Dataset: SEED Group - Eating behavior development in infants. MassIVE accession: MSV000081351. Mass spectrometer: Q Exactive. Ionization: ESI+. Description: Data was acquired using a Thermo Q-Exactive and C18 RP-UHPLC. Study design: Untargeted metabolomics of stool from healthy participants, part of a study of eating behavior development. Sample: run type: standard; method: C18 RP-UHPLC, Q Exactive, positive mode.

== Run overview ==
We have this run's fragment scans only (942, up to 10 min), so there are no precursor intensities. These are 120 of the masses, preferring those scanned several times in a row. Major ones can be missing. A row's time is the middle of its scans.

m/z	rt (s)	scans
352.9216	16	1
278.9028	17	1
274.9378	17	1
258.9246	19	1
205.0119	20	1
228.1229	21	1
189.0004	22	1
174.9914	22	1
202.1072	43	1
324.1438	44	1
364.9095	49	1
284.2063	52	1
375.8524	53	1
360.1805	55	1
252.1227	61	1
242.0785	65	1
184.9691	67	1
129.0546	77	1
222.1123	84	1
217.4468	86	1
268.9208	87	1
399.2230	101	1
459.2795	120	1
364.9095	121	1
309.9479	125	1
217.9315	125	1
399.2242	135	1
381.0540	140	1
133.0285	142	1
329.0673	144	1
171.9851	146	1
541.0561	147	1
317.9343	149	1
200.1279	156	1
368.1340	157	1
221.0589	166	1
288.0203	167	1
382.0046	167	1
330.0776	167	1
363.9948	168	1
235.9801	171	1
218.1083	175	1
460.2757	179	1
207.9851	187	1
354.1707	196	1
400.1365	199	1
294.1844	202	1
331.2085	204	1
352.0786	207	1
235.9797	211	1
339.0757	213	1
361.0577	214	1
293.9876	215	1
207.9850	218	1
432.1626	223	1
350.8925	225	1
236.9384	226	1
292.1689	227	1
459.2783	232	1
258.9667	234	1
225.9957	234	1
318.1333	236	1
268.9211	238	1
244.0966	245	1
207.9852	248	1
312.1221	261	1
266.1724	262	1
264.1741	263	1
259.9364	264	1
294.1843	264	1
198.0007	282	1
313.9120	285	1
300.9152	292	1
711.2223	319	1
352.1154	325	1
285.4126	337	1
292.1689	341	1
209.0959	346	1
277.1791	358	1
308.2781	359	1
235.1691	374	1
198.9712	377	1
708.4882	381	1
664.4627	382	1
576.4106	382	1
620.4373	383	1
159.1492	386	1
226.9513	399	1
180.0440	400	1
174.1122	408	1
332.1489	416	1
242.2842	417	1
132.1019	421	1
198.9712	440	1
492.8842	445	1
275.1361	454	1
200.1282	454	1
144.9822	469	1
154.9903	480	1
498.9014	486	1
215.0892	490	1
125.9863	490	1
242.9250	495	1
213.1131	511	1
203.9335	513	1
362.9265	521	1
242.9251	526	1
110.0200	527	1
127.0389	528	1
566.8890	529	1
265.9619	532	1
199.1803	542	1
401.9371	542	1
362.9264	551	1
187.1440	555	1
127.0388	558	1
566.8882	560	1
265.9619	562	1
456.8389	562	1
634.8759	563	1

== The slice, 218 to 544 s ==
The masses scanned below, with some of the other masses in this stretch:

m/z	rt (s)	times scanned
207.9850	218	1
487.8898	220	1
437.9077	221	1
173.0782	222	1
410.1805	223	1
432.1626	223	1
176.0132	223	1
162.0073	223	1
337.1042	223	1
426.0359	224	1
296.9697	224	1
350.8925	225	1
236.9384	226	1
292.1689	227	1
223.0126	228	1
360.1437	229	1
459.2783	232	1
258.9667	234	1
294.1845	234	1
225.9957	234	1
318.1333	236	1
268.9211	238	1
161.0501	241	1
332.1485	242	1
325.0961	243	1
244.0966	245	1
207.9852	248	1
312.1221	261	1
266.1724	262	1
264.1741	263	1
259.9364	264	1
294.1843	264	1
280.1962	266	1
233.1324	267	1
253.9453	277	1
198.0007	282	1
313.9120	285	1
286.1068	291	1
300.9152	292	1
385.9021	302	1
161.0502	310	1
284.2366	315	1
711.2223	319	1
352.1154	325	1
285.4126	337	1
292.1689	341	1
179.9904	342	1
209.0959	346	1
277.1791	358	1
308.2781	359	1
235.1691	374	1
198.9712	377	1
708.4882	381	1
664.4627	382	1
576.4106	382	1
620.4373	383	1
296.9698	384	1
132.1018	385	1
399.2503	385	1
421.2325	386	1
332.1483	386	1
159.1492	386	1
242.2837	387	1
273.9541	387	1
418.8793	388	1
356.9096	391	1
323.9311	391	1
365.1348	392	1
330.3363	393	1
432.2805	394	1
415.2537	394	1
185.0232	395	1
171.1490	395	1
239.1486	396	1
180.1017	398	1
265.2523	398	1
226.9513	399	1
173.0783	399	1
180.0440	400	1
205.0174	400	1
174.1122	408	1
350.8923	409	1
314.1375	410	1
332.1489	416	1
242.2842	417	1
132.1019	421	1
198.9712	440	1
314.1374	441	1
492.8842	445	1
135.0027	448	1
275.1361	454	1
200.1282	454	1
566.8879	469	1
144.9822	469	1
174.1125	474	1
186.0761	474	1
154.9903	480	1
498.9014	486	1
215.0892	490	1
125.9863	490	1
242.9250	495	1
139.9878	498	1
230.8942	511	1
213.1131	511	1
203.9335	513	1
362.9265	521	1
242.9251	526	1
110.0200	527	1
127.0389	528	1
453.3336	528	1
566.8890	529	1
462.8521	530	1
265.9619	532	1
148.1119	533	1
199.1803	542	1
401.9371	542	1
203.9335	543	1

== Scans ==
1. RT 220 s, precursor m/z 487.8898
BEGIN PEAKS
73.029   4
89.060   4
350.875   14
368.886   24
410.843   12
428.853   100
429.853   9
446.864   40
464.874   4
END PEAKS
Likely inorganic or metal-containing ion.

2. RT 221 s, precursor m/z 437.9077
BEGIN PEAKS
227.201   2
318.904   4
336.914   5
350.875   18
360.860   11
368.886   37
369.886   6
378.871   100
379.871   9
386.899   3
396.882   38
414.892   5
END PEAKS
Likely inorganic or metal-containing ion.

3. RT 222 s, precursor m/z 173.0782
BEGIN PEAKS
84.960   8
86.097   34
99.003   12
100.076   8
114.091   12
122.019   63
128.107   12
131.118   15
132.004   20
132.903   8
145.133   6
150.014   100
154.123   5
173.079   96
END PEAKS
Low-mass fragments fit 100.076 C5H10NO+.

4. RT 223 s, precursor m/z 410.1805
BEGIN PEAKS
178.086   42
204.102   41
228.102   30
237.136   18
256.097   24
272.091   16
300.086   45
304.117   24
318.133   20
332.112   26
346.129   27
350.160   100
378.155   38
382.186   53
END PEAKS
Likely formula C20H27NO8 ([M+H]+, ion C20H28NO8+).
Annotated peaks: m/z 178.086 C10H12NO2+; m/z 204.102 C12H14NO2+; m/z 228.102 C14H14NO2+ (loss of C6H14O6); m/z 237.136 C13H19NO3+•; m/z 304.117 C16H18NO5+ (loss of C4H10O3); m/z 318.133 C17H20NO5+ (loss of C3H8O3); m/z 332.112 C17H18NO6+; m/z 346.129 C18H20NO6+; m/z 350.160 C18H24NO6+ (loss of C2H4O2); m/z 378.155 C19H24NO7+ (loss of CH4O); m/z 382.186 C19H28NO7+ (loss of CO)

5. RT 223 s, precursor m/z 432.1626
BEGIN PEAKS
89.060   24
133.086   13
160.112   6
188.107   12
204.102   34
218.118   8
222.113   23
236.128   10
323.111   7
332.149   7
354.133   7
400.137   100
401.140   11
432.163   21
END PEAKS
Appears at about the same time as scan 4, and together they fit one molecule, C20H27NO8, as [M+H]+ there and [M+Na]+ here. That would make the ion C20H27NNaO8+.
Annotated peaks: m/z 89.060 C4H9O2+; m/z 133.086 C6H13O3+; m/z 160.112 C11H14N+; m/z 188.107 C12H14NO+; m/z 204.102 C12H14NO2+; m/z 218.118 C13H16NO2+; m/z 222.113 C12H16NO3+; m/z 236.128 C13H18NO3+ (loss of C7H9NaO5); m/z 323.111 C14H20NaO7+ (loss of C6H7NO); m/z 332.149 C18H22NO5+ (loss of C2H5NaO3); m/z 354.133 C20H20NO5+; m/z 400.137 C19H23NNaO7+ (loss of CH4O); m/z 432.163 C20H27NNaO8+ precursor

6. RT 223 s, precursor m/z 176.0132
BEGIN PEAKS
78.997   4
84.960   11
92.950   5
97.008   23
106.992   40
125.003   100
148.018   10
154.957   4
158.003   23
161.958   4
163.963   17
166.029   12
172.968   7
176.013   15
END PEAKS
Reads as calcium adduct ion (CaC6H6N3O+).

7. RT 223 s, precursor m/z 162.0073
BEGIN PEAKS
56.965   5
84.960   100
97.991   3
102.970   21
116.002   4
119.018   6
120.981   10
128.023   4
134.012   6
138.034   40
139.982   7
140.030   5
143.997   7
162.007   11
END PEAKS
Likely metal adduct ion.

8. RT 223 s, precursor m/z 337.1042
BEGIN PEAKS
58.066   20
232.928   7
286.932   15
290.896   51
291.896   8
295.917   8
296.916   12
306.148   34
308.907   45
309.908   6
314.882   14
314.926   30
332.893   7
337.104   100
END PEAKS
Composition C18H18NaO5+; not identified further. This ion alone may not settle the call. Much of the strong signal is not assigned to this ion.

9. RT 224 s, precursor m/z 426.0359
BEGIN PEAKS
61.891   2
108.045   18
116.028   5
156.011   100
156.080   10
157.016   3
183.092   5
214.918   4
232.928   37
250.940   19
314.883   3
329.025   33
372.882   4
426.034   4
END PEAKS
Best ion formula, uncertain: C15H16N5O4S3+.
Annotated peaks: m/z 108.045 C6H6NO+; m/z 116.028 C3H6N3S+; m/z 156.011 C6H6NO2S+; m/z 156.080 C11H10N+; m/z 329.025 C10H11N5O4S2+•; m/z 426.034 C15H16N5O4S3+ precursor

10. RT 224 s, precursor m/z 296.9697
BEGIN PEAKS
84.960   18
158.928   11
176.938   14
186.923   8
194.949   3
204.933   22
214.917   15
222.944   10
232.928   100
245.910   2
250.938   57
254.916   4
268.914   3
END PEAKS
Likely inorganic or metal-containing ion.

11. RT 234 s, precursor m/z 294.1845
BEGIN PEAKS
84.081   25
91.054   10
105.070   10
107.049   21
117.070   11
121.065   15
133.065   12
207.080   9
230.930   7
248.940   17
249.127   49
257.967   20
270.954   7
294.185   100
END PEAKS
Likely formula C20H23NO ([M+H]+, ion C20H24NO+). Likely class: Dibenzocycloheptenes.
Chance of each structure for C20H23NO [M+H]+: CN(C)CCC=C1c2ccccc2CCc2cc(O)ccc21 7%; CN(C)CCC=C1c2ccccc2CCc2ccc(O)cc21 5%; none of these 88%
Annotated peaks: m/z 84.081 C5H10N+; m/z 91.054 C7H7+; m/z 105.070 C8H9+ (loss of C12H15NO); m/z 107.049 C7H7O+ (loss of C13H17N); m/z 117.070 C9H9+ (loss of C11H15NO); m/z 121.065 C8H9O+ (loss of C12H15N); m/z 133.065 C9H9O+ (loss of C11H15N); m/z 207.080 C15H11O+ (loss of C5H13N); m/z 249.127 C18H17O+ (loss of C2H7N); m/z 294.185 C20H24NO+ precursor

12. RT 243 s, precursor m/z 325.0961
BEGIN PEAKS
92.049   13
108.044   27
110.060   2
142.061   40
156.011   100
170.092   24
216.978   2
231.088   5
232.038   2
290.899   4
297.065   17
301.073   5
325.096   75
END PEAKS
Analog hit: sulfacytine | CCn1ccc(NS(=O)(=O)c2ccc(N)cc2)nc1=O | [M+H]+ | delta +30.0106 | +CH2O. Likely C13H16N4O4S, observed as [M+H]+. The scaffold is a hypothesis.
Annotated peaks: m/z 92.049 C6H6N+; m/z 108.044 C6H6NO+; m/z 110.060 C6H8NO+; m/z 142.061 C5H8N3O2+ (loss of C8H9NO2S); m/z 156.011 C6H6NO2S+ (loss of C7H11N3O2); m/z 170.092 C7H12N3O2+ (loss of C6H5NO2S); m/z 325.096 C13H17N4O4S+ precursor

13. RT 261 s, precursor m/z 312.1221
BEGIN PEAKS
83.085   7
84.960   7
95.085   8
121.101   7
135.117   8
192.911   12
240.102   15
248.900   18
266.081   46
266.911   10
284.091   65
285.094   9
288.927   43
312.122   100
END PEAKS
Composition C18H18NO4+; not identified further.
Annotated peaks: m/z 83.085 C6H11+; m/z 95.085 C7H11+; m/z 121.101 C9H13+ (loss of C9H5NO4); m/z 240.102 C15H14NO2+ (loss of C3H4O2); m/z 266.081 C16H12NO3+ (loss of C2H6O); m/z 284.091 C16H14NO4+ (loss of C2H4); m/z 312.122 C18H18NO4+ precursor

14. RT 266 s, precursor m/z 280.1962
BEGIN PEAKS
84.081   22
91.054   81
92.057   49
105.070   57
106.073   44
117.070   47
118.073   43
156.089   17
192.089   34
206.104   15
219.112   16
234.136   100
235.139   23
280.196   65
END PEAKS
Unassigned.

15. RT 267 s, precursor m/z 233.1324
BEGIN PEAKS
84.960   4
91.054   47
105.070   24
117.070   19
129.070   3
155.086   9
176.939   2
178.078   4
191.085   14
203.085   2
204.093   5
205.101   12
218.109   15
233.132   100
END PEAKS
Composition C18H17+; not identified further.
Annotated peaks: m/z 91.054 C7H7+ (loss of C11H10); m/z 105.070 C8H9+ (loss of C10H8); m/z 117.070 C9H9+ (loss of C9H8); m/z 129.070 C10H9+ (loss of C8H8); m/z 155.086 C12H11+ (loss of C6H6); m/z 191.085 C15H11+ (loss of C3H6); m/z 203.085 C16H11+ (loss of C2H6); m/z 204.093 C16H12+•; m/z 205.101 C16H13+ (loss of C2H4); m/z 218.109 C17H14+•; m/z 233.132 C18H17+ precursor

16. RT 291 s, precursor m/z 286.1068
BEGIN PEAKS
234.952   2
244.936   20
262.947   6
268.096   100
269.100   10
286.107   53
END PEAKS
Likely formula C16H15NO4 ([M+H]+, ion C16H16NO4+).
Chance of each structure for C16H15NO4 [M+H]+: Coumarin 343, O=C(O)c1cc2cc3c4c(c2oc1=O)CCCN4CCC3 57%; Cc1ccc2c(c1)-c1[nH]c(=O)c(C(=O)O)cc1C(C)CO2 9%; CC1CCc2ccccc2-c2[nH]c(=O)c(C(=O)O)c(O)c21 5%; none of these 29%
Annotated peaks: m/z 268.096 C16H14NO3+ (loss of H2O); m/z 286.107 C16H16NO4+ precursor

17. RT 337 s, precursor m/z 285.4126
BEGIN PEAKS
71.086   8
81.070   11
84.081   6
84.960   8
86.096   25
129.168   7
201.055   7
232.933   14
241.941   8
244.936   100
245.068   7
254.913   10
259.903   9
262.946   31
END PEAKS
Low-mass fragments fit 84.081 C5H10N+, 81.070 C6H9+, 71.086 C5H11+.

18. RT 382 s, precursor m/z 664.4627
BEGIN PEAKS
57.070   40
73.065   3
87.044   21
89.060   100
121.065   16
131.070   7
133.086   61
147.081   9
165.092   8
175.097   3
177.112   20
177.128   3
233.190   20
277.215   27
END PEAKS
Likely formula C34H62O11 ([M+NH4]+, ion C34H66NO11+).
Chance of each structure for C34H62O11 [M+NH4]+: Oxtoxynol-10, CC(C)(C)CC(C)(C)c1ccc(OCCOCCOCCOCCOCCOCCOCCOCCOCCOCCO)cc1 48%; CCCCCCCCc1ccc(OCCOCCOCCOCCOCCOCCOCCOCCOCCOCCO)cc1 10%; none of these 42%
Annotated peaks: m/z 57.070 C4H9+; m/z 87.044 C4H7O2+; m/z 89.060 C4H9O2+; m/z 121.065 C8H9O+; m/z 131.070 C6H11O3+; m/z 133.086 C6H13O3+; m/z 147.081 C10H11O+; m/z 165.092 C10H13O2+; m/z 177.112 C8H17O4+; m/z 233.190 C16H25O+; m/z 277.215 C18H29O2+

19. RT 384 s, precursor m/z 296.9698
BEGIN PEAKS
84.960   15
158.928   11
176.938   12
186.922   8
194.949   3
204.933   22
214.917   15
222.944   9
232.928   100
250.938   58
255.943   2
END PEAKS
Likely inorganic or metal-containing ion.

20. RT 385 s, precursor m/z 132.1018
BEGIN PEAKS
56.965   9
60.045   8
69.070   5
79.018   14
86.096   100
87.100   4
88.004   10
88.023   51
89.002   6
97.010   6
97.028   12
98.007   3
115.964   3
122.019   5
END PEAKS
[M+H]+ of C6H13NO2; a weak lead is Leucine, CC(C)CC(N)C(=O)O or something close to it. Likely class: Carboxylic acids and derivatives.
Annotated peaks: m/z 60.045 C2H6NO+ (loss of C4H8O); m/z 69.070 C5H9+ (loss of CH5NO2); m/z 86.096 C5H12N+ (loss of CH2O2)

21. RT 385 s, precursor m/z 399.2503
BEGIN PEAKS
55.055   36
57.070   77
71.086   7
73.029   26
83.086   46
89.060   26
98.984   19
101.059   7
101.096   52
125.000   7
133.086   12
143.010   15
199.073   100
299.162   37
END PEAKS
Tentatively Tri(butoxyethyl)phosphate, CCCCOCCOP(=O)(OCCOCCCC)OCCOCCCC (C18H39O7P, [M+H]+). Likely class: Organic phosphoric acids and derivatives.
Chance of each structure for C18H39O7P [M+H]+: Tri(butoxyethyl)phosphate, CCCCOCCOP(=O)(OCCOCCCC)OCCOCCCC 57%; none of these 43%
Annotated peaks: m/z 55.055 C4H7+; m/z 57.070 C4H9+; m/z 71.086 C5H11+; m/z 73.029 C3H5O2+; m/z 83.086 C6H11+; m/z 89.060 C4H9O2+; m/z 98.984 H4O4P+; m/z 101.059 C5H9O2+; m/z 101.096 C6H13O+; m/z 125.000 C2H6O4P+; m/z 133.086 C6H13O3+; m/z 143.010 C2H8O5P+; m/z 199.073 C6H16O5P+; m/z 299.162 C12H28O6P+ (loss of C6H12O)

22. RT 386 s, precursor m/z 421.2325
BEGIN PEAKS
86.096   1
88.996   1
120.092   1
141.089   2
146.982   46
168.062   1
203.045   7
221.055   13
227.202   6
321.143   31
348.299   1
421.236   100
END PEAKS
Elutes with scan 21, and the two masses fit one molecule, C18H39O7P, as [M+H]+ there and [M+Na]+ here. [M+Na]+, C18H39O7P, CCCCOCCOP(=O)(OCCOCCCC)OCCOCCCC, Tri(butoxyethyl)phosphate [level 2]. Compound class: Organic phosphoric acids and derivatives.
Annotated peaks: m/z 141.089 C6H14NaO2+; m/z 146.982 C2H5NaO4P+; m/z 203.045 C6H13NaO4P+; m/z 221.055 C6H15NaO5P+; m/z 321.143 C12H27NaO6P+ (loss of C6H12O); m/z 421.236 C18H39NaO7P+ precursor

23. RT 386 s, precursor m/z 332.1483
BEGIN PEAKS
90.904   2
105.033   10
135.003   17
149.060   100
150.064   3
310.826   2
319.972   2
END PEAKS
Likely Diethylene glycol dibenzoate, O=C(OCCOCCOC(=O)c1ccccc1)c1ccccc1 (C18H18O5, [M+NH4]+).
Chance of each structure for C18H18O5 [M+NH4]+: Diethylene glycol dibenzoate, O=C(OCCOCCOC(=O)c1ccccc1)c1ccccc1 71%; none of these 29%
Annotated peaks: m/z 105.033 C7H5O+ benzoyl; m/z 149.060 C9H9O2+ (loss of C9H13NO3)

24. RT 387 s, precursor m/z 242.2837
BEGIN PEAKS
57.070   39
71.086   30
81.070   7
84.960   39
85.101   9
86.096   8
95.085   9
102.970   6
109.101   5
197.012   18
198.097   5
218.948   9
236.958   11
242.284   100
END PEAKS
Composition C16H36N+; not identified further.

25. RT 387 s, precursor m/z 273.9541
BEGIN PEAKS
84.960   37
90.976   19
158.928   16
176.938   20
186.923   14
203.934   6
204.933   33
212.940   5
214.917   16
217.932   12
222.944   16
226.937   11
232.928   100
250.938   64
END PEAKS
Likely inorganic or metal-containing ion.

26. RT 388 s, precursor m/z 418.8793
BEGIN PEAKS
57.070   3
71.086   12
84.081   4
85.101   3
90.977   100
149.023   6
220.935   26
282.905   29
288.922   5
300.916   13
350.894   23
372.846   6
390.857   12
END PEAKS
Likely inorganic or metal-containing ion.

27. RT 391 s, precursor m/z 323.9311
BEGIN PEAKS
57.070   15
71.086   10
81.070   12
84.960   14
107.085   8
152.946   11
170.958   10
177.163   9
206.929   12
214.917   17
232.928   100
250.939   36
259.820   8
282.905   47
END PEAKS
Likely inorganic or metal-containing ion.

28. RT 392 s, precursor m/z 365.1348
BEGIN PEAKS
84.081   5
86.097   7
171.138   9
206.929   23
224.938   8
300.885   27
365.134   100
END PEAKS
Low-mass fragments fit 86.097 C5H12N+, 84.081 C5H10N+. Often a marker: 86.097 (leucine or isoleucine immonium), 84.081 (lysine or pipecolate immonium); isomers are possible.

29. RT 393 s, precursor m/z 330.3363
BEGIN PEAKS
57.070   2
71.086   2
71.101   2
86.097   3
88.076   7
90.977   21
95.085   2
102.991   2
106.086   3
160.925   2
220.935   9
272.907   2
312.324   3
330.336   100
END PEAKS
Composition C20H44NO2+; not identified further.

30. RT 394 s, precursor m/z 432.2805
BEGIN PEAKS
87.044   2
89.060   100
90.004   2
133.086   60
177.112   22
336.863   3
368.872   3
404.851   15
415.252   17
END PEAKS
Likely Nonaethylene glycol, OCCOCCOCCOCCOCCOCCOCCOCCOCCO (C18H38O10, [M+NH4]+). Likely class: Organooxygen compounds.
Chance of each structure for C18H38O10 [M+NH4]+: Nonaethylene glycol, OCCOCCOCCOCCOCCOCCOCCOCCOCCO 87%; none of these 13%
Annotated peaks: m/z 89.060 C4H9O2+; m/z 133.086 C6H13O3+; m/z 177.112 C8H17O4+; m/z 415.252 C18H39O10+ (loss of NH3)

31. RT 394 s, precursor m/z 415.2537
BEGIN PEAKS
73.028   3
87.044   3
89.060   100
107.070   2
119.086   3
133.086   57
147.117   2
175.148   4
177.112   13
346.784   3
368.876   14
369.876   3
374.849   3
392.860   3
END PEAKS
Tentatively Nonaethylene glycol, OCCOCCOCCOCCOCCOCCOCCOCCOCCO (C18H38O10, [M+H]+). Likely class: Organooxygen compounds.
Chance of each structure for C18H38O10 [M+H]+: Nonaethylene glycol, OCCOCCOCCOCCOCCOCCOCCOCCOCCO 60%; none of these 40%
Annotated peaks: m/z 89.060 C4H9O2+; m/z 133.086 C6H13O3+; m/z 177.112 C8H17O4+

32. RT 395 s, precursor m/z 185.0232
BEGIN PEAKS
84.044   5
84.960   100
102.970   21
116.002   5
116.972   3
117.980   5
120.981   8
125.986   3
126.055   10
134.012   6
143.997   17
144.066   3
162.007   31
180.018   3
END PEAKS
Reads as calcium adduct ion (CaC5H9N2O3+).

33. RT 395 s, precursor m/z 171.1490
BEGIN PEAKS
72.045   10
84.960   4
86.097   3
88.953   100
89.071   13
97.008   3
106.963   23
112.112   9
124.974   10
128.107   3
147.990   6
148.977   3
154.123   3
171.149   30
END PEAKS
Best ion formula, uncertain: C9H19N2O+. Much of the strong signal is not assigned to this ion.

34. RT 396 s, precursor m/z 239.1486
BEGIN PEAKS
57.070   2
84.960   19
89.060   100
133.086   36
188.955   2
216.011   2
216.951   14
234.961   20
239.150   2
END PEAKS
Likely pentaethylene glycol, OCCOCCOCCOCCOCCO (C10H22O6, [M+H]+).
Chance of each structure for C10H22O6 [M+H]+: pentaethylene glycol, OCCOCCOCCOCCOCCO 86%; none of these 14%
Annotated peaks: m/z 89.060 C4H9O2+ (loss of C6H14O4); m/z 133.086 C6H13O3+ (loss of C4H10O3); m/z 239.150 C10H23O6+ precursor

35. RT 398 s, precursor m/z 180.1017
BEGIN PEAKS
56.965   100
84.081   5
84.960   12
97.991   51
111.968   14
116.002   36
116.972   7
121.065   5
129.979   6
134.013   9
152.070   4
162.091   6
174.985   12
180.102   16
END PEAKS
Best ion formula, uncertain: C10H14NO2+. Much of the strong signal is not assigned to this ion.

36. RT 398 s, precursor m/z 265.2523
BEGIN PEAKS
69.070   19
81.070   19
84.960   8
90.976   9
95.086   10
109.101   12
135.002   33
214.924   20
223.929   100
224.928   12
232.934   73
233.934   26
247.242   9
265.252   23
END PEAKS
Best ion formula, uncertain: C18H33O+. May be an in-source fragment. Much of the strong signal is not assigned to this ion.

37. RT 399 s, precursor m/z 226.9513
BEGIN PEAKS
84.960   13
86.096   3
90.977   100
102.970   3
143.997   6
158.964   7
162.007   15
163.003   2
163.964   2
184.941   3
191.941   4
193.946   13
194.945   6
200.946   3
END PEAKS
Likely salt cluster ion.

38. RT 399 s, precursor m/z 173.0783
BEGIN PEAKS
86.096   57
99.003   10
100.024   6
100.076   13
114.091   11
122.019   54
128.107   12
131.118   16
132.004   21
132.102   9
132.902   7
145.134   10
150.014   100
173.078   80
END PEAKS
Low-mass fragments fit 100.076 C5H10NO+.

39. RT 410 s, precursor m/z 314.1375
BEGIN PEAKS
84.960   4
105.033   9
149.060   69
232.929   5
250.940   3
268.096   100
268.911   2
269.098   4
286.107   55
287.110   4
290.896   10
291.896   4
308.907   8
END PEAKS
Composition C18H20NO4+; not identified further.
Annotated peaks: m/z 105.033 C7H5O+; m/z 149.060 C9H9O2+ (loss of C9H11NO2); m/z 268.096 C16H14NO3+ (loss of C2H6O); m/z 286.107 C16H16NO4+ (loss of C2H4)

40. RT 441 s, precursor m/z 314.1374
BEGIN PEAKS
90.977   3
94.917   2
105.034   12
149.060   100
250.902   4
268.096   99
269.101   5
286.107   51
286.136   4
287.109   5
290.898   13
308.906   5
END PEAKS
Composition C18H20NO4+; not identified further. Likely class: Coumarins and derivatives.
Annotated peaks: m/z 105.034 C7H5O+; m/z 149.060 C9H9O2+ (loss of C9H11NO2); m/z 268.096 C16H14NO3+ (loss of C2H6O); m/z 286.107 C16H16NO4+ (loss of C2H4)

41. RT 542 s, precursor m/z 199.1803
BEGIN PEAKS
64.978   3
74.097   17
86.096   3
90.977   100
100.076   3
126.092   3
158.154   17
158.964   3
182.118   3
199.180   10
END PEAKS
Best ion formula, uncertain: C11H23N2O+. Much of the strong signal is not assigned to this ion.

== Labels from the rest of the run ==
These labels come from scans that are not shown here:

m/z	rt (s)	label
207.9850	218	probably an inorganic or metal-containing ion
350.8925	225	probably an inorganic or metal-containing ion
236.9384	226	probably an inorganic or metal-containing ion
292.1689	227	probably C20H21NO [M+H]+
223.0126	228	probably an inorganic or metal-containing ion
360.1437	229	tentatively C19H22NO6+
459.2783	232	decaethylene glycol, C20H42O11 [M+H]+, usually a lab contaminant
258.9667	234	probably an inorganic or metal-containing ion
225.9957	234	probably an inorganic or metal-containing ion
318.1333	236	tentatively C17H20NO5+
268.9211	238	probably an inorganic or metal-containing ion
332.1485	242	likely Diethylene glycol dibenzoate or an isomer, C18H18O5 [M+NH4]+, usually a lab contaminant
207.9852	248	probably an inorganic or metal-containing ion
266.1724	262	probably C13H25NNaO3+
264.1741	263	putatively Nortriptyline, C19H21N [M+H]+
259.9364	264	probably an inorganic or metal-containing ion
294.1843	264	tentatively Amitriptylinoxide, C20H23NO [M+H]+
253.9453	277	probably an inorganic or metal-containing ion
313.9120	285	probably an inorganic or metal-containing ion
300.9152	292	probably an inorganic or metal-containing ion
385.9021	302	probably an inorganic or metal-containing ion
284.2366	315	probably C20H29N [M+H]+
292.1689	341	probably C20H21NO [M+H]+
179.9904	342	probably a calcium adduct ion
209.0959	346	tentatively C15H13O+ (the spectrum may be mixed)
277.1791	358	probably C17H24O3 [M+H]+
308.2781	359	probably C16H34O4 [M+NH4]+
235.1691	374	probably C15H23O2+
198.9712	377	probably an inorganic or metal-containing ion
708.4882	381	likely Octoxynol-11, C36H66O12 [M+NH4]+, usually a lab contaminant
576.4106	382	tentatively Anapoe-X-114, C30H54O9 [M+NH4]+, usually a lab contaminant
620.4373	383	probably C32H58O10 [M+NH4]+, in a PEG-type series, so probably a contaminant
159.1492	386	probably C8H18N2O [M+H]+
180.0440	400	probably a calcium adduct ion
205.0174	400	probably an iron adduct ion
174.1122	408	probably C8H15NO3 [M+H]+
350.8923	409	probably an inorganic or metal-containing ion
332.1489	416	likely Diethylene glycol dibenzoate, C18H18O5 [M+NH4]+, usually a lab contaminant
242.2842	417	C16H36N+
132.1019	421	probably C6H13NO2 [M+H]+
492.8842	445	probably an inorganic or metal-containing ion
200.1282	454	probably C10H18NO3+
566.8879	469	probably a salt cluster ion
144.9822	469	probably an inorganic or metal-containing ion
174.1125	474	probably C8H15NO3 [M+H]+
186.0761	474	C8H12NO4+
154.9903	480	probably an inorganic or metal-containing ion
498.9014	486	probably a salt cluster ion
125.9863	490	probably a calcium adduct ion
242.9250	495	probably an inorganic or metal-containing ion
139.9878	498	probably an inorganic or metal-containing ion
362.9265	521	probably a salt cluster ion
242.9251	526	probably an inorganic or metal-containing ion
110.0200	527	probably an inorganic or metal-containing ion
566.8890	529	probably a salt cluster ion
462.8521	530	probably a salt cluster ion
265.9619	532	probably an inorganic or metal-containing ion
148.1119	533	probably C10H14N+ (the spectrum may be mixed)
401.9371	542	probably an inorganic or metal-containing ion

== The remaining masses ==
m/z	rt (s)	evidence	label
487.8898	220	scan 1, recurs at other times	probably an inorganic or metal-containing ion (perhaps background, or a peak's tail)
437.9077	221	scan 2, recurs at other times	probably an inorganic or metal-containing ion (perhaps background, or a peak's tail)
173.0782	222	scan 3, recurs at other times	unknown (perhaps background, or a peak's tail)
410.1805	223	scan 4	probably C20H27NO8 [M+H]+
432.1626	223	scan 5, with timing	probably [M+Na]+ of the molecule that gives 410.1805 (C20H27NO8)
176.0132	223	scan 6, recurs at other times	probably a calcium adduct ion (perhaps background, or a peak's tail)
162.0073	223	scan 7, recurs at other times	probably a metal adduct ion (perhaps background, or a peak's tail)
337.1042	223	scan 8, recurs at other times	probably C18H18NaO5+ (the spectrum may be mixed) (perhaps background, or a peak's tail)
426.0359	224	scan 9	tentatively C15H16N5O4S3+
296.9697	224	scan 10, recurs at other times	probably an inorganic or metal-containing ion (perhaps background, or a peak's tail)
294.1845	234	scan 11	probably C20H23NO [M+H]+
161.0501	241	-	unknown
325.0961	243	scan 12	probably C13H16N4O4S [M+H]+
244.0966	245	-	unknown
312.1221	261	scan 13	C18H18NO4+
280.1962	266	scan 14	unknown
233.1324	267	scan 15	C18H17+
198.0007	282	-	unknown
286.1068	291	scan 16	probably C16H15NO4 [M+H]+
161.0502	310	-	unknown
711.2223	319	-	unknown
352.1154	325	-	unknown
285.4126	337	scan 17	unknown
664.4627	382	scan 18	probably C34H62O11 [M+NH4]+, in a PEG-type series, so probably a contaminant
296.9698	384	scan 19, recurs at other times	probably an inorganic or metal-containing ion (perhaps background, or a peak's tail)
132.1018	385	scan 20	tentatively Leucine or an isomer, C6H13NO2 [M+H]+
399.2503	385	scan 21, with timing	probably [M+H]+ of the molecule that gives 421.2325 (putatively Tri(butoxyethyl)phosphate), usually a lab contaminant
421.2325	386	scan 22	putatively Tri(butoxyethyl)phosphate, C18H39O7P [M+Na]+, usually a lab contaminant
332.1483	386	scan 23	likely Diethylene glycol dibenzoate, C18H18O5 [M+NH4]+, usually a lab contaminant
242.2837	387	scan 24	probably C16H36N+
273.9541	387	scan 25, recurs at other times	probably an inorganic or metal-containing ion (perhaps background, or a peak's tail)
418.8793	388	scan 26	probably an inorganic or metal-containing ion
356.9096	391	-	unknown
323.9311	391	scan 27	probably an inorganic or metal-containing ion
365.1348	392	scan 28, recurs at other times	unknown (perhaps background, or a peak's tail)
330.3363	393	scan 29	probably C20H44NO2+
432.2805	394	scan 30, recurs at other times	likely Nonaethylene glycol, C18H38O10 [M+NH4]+, usually a lab contaminant (perhaps background, or a peak's tail)
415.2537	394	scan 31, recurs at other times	tentatively Nonaethylene glycol, C18H38O10 [M+H]+, usually a lab contaminant (perhaps background, or a peak's tail)
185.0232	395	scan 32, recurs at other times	probably a calcium adduct ion (perhaps background, or a peak's tail)
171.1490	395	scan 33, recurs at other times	tentatively C9H19N2O+ (the spectrum may be mixed) (perhaps background, or a peak's tail)
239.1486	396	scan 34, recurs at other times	likely pentaethylene glycol, C10H22O6 [M+H]+, usually a lab contaminant (perhaps background, or a peak's tail)
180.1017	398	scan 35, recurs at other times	tentatively C10H14NO2+ (the spectrum may be mixed) (perhaps background, or a peak's tail)
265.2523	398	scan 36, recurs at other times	tentatively C18H33O+ (the spectrum may be mixed) (perhaps background, or a peak's tail)
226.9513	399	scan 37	probably a salt cluster ion
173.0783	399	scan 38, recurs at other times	unknown (perhaps background, or a peak's tail)
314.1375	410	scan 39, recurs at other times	C18H20NO4+ (perhaps background, or a peak's tail)
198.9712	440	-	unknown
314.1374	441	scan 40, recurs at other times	C18H20NO4+ (perhaps background, or a peak's tail)
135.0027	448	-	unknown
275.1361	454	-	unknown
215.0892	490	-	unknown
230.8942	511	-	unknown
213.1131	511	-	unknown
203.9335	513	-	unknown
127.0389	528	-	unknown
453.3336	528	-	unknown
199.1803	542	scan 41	tentatively C11H23N2O+ (the spectrum may be mixed)
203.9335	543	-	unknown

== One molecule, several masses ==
- At 223 s, 2 masses probably come from one molecule, C20H27NO8: 410.1805 [M+H]+ and 432.1626 [M+Na]+.
- At 386 s, 2 masses probably come from one molecule, putatively Tri(butoxyethyl)phosphate (C18H39O7P), usually a lab contaminant: 421.2325 [M+Na]+ and 399.2503 [M+H]+.